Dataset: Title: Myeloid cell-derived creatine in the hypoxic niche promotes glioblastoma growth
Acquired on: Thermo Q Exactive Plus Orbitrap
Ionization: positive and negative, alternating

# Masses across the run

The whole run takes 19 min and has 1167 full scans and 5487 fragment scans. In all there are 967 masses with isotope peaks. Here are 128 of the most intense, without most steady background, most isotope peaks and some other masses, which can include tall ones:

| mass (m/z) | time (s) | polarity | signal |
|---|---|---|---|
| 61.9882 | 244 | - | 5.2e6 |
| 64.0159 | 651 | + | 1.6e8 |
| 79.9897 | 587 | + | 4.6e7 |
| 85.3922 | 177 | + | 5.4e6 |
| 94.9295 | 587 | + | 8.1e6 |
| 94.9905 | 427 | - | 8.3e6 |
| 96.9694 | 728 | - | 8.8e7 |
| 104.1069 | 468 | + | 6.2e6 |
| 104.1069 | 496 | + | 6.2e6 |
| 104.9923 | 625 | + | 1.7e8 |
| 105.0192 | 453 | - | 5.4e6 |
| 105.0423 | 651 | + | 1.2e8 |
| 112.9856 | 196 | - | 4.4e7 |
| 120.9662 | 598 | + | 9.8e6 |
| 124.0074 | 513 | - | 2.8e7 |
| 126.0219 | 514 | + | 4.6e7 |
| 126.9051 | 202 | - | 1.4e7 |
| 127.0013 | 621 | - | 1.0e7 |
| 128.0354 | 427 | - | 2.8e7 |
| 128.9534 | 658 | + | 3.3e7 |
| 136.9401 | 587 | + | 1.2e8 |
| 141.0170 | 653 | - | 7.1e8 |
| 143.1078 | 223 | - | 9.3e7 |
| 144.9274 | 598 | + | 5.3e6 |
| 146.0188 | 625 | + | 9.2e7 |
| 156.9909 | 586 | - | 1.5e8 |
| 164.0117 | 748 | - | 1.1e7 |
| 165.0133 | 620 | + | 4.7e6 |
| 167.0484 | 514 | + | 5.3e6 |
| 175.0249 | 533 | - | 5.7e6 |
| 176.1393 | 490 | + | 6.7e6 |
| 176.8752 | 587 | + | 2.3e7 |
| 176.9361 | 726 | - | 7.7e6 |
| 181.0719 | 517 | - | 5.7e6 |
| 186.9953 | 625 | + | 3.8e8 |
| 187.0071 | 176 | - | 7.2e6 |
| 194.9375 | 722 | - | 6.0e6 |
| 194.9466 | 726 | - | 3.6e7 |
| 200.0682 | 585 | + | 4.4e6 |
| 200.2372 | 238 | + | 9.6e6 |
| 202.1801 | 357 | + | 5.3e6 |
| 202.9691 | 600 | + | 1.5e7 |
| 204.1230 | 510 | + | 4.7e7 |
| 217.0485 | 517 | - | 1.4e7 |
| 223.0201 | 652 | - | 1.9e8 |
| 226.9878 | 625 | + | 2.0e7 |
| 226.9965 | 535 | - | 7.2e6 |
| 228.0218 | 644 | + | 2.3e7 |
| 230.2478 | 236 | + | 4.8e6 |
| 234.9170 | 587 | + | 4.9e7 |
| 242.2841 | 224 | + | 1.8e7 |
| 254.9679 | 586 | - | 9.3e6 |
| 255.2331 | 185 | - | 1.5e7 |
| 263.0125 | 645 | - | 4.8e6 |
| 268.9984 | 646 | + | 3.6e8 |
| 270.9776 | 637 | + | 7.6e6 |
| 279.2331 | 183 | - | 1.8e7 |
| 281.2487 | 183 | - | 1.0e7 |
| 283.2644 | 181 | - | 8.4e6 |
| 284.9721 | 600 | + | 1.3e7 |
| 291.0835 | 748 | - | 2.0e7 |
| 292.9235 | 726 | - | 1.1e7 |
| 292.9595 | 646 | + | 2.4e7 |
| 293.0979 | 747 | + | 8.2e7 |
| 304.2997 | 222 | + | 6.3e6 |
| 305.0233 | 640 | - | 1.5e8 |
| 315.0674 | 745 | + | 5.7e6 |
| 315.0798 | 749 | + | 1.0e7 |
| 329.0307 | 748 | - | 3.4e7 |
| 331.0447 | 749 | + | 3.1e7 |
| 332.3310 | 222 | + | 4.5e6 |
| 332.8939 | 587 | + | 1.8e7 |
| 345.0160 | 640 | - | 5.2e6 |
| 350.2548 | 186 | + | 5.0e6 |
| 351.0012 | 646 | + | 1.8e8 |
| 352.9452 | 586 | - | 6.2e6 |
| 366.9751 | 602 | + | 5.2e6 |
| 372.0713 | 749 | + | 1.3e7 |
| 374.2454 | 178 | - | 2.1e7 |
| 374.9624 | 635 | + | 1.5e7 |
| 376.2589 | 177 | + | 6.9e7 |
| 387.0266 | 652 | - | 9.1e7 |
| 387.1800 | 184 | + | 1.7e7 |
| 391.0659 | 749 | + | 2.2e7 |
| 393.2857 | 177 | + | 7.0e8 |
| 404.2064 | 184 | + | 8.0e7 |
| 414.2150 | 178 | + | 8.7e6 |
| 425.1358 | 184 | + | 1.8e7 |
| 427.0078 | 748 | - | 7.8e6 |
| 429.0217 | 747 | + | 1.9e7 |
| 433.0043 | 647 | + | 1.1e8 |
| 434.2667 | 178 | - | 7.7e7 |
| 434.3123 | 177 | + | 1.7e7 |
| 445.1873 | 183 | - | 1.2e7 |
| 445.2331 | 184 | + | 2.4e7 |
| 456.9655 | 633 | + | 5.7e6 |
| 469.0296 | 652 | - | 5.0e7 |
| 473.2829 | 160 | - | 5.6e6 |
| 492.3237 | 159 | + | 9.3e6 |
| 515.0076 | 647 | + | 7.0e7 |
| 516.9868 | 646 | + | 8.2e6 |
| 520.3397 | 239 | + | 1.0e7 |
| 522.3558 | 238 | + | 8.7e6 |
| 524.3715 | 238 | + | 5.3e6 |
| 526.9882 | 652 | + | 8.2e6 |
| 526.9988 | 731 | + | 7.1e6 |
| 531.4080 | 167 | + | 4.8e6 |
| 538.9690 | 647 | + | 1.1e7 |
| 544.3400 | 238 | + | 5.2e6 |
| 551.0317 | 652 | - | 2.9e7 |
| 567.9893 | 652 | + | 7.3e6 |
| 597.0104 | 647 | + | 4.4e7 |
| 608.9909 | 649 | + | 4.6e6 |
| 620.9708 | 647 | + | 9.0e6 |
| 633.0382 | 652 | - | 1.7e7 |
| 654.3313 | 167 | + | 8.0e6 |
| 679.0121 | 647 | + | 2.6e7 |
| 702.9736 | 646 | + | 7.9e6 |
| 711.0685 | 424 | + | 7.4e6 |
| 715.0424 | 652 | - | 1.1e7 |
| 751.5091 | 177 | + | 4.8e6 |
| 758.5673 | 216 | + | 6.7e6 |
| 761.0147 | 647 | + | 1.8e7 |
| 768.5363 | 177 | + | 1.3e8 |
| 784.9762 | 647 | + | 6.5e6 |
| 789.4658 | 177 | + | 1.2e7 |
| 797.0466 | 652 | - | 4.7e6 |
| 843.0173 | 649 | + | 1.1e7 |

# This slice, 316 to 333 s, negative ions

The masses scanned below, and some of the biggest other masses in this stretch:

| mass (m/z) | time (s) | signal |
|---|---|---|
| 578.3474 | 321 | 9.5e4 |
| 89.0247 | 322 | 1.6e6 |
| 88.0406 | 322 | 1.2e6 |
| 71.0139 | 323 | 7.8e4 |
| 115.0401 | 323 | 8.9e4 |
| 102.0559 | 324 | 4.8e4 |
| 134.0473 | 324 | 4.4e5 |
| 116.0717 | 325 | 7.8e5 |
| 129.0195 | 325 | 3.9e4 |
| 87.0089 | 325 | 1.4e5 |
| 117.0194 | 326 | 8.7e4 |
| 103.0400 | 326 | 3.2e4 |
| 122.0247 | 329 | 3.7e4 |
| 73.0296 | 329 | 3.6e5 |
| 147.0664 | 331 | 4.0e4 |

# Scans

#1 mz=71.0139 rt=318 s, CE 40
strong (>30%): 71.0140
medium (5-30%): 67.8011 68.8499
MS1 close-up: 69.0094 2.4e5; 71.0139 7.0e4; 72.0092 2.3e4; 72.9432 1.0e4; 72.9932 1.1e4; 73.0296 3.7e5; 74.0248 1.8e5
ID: Ion formula C3H3O2-; adduct and structure open. Possibly formed in the source.

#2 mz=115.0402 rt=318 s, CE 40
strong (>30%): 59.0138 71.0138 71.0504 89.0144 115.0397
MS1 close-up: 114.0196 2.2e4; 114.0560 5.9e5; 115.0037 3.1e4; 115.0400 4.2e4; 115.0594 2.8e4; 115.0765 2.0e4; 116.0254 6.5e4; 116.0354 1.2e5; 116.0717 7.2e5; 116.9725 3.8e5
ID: Likely formula C5H8O3 ([M-H]-, ion C5H7O3-).
Peak assignments: 59.0138: C2H3O2- (C3H4O lost); 71.0138: C3H3O2- (C2H4O lost); 71.0504: C4H7O- (CO2 lost); 115.0397: C5H7O3- (precursor)
Structure candidates for C5H8O3 [M-H]-, most likely first: 5-oxopentanoate, O=CCCCC(=O)O (34%); 2,3-dimethyloxirane-2-carboxylic acid, CC1OC1(C)C(=O)O (10%); 2-Oxopentanoic acid, CCCC(=O)C(=O)O (5%); 2-(3-methyloxiran-2-yl)acetic acid, CC1OC1CC(=O)O (in silico) (3%); none of these (48%)

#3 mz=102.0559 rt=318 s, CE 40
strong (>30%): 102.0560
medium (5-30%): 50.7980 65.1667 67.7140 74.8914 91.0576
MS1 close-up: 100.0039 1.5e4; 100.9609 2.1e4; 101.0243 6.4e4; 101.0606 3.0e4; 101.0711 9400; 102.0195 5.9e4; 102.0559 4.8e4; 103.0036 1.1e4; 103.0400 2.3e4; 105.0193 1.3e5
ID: Ion formula C4H8NO2-; adduct and structure open. A better scan would help confirm this. The spectrum may be mixed.

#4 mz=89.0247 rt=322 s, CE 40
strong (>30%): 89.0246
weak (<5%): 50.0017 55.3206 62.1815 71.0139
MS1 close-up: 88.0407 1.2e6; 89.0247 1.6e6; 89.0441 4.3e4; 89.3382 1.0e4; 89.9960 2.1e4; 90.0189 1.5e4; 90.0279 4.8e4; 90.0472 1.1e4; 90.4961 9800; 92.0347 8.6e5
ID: Likely formula C3H6O3 ([M-H]-, ion C3H5O3-). A better scan would help confirm this.
Peak assignments: 71.0139: C3H3O2- (H2O lost); 89.0246: C3H5O3- (precursor)

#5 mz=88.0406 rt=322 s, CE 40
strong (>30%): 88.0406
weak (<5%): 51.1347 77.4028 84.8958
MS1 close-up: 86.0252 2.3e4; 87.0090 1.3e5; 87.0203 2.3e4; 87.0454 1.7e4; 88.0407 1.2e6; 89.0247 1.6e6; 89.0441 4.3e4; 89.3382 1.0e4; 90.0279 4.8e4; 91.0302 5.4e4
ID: Ion formula C3H6NO2-; adduct and structure open. Possibly formed in the source.

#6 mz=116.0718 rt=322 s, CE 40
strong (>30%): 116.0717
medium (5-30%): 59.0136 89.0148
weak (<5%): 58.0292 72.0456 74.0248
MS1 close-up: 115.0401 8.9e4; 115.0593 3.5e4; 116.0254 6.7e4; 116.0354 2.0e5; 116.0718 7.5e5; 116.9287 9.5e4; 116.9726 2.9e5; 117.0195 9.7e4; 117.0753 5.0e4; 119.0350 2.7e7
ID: Ion formula C5H10NO2-; adduct and structure open.
Peak assignments: 58.0292: C2H4NO- (C3H6O lost); 59.0136: C2H3O2- (C3H7N lost); 72.0456: C3H6NO- (C2H4O lost); 74.0248: C2H4NO2- (C3H6 lost); 116.0717: C5H10NO2- (precursor)

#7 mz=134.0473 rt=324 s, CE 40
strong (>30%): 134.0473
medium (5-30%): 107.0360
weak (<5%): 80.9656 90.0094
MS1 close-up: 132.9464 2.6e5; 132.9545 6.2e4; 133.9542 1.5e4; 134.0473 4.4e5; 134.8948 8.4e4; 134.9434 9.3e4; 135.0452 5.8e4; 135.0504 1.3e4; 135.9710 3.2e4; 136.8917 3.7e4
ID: Ion formula C5H4N5-; adduct and structure open.
Peak assignments: 90.0094: C4N3- (CH4N2 lost); 107.0360: C4H3N4- (HCN lost); 134.0473: C5H4N5- (precursor)

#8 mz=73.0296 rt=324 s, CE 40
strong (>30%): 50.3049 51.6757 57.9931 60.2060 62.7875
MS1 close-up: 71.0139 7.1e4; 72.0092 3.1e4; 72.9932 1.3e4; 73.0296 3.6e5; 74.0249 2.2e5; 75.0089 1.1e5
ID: Ion formula C3H5O2-; adduct and structure open. Possibly formed in the source. Some main peaks are unassigned, so the spectrum may be mixed.

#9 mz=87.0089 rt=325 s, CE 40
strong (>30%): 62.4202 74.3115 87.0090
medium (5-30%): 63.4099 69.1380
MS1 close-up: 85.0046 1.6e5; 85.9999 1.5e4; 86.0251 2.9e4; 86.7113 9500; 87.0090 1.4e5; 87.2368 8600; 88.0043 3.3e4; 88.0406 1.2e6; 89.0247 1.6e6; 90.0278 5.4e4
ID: Ion formula probably C3H3O3-. A better scan would help confirm this. Some main peaks are unassigned, so the spectrum may be mixed.

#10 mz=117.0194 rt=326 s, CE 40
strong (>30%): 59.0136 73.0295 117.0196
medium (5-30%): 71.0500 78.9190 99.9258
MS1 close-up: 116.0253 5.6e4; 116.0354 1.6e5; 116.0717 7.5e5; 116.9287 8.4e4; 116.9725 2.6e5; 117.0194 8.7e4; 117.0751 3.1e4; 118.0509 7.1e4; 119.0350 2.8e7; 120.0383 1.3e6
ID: Ion formula C4H5O4-; adduct and structure open.
Peak assignments: 59.0136: C2H3O2- (C2H2O2 lost); 73.0295: C3H5O2- (CO2 lost); 117.0196: C4H5O4- (precursor)

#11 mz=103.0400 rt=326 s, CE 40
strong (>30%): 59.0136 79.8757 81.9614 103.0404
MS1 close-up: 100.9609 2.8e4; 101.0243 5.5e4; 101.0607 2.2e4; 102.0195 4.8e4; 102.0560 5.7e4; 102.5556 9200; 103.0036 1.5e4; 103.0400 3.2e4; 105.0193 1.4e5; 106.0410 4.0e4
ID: Ion formula C4H7O3-; adduct and structure open.
Peak assignments: 59.0136: C2H3O2- (C2H4O lost); 103.0404: C4H7O3- (precursor)

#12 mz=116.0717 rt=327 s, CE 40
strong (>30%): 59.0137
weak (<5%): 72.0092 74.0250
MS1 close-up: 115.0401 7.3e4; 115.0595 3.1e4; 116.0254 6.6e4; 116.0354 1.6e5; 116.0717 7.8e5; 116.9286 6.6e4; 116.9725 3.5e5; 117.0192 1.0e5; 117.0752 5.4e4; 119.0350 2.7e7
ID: Ion formula C5H10NO2-; adduct and structure open.
Peak assignments: 59.0137: C2H3O2- (C3H7N lost)

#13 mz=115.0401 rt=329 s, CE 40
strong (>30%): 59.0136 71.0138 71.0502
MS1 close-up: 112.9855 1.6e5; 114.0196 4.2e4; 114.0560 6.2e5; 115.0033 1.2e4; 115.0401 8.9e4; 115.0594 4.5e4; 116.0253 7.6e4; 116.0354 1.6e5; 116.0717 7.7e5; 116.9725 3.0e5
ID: Likely formula C5H8O3 ([M-H]-, ion C5H7O3-).
Peak assignments: 59.0136: C2H3O2- (C3H4O lost); 71.0138: C3H3O2- (C2H4O lost); 71.0502: C4H7O- (CO2 lost)
Structure candidates for C5H8O3 [M-H]-, most likely first: 5-oxopentanoate, O=CCCCC(=O)O (18%); none of these (82%)

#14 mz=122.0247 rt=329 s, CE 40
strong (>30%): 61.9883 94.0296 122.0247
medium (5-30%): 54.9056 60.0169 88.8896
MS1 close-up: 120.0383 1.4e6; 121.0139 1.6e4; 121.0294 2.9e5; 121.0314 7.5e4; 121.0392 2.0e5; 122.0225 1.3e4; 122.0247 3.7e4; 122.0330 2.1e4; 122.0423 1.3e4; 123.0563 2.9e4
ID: Losses from the precursor: CO to 94.0296. Low-mass fragments fit 94.0296 C5H4NO-. No confident formula. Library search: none. The spectrum may be mixed.

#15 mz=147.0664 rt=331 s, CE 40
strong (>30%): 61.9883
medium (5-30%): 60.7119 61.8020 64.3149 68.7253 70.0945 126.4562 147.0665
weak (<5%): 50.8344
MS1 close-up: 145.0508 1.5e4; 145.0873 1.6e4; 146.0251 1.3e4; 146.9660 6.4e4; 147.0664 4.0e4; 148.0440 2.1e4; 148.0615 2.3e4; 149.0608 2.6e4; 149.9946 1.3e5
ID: Ion formula C6H11O4-; adduct and structure open. A better scan would help confirm this. Some main peaks are unassigned, so the spectrum may be mixed. The spectrum may be mixed.

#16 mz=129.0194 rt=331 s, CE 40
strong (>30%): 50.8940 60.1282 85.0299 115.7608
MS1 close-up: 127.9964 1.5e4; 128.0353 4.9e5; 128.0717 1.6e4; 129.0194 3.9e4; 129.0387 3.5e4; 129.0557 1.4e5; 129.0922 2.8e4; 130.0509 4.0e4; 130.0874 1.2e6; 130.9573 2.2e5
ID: Ion formula C5H5O4-; adduct and structure open. A better scan would help confirm this. The spectrum may be mixed.

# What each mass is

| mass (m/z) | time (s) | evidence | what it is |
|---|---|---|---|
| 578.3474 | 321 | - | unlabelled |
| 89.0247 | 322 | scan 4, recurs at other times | probably C3H6O3 [M-H]- (perhaps background, or a peak's tail) |
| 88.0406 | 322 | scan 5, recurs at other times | probably C3H6NO2- (perhaps background, or a peak's tail) |
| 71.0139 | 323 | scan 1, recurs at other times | probably C3H3O2- (perhaps background, or a peak's tail) |
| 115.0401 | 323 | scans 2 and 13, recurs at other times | probably C5H8O3 [M-H]- (perhaps background, or a peak's tail) |
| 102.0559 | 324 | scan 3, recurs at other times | probably C4H8NO2- (the spectrum may be mixed) (perhaps background, or a peak's tail) |
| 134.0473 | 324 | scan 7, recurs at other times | C5H4N5- (perhaps background, or a peak's tail) |
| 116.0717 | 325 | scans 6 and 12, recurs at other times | C5H10NO2- (perhaps background, or a peak's tail) |
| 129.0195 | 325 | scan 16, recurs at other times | probably C5H5O4- (the spectrum may be mixed) (perhaps background, or a peak's tail) |
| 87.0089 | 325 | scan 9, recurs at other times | tentatively C3H3O3- (the spectrum may be mixed) (perhaps background, or a peak's tail) |
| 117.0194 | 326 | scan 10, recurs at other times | C4H5O4- (perhaps background, or a peak's tail) |
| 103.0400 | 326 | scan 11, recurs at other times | C4H7O3- (perhaps background, or a peak's tail) |
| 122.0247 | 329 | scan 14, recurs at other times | unlabelled (perhaps background, or a peak's tail) |
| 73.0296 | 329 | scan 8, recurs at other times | probably C3H5O2- (the spectrum may be mixed) (perhaps background, or a peak's tail) |
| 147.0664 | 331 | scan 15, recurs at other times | probably C6H11O4- (the spectrum may be mixed) (perhaps background, or a peak's tail) |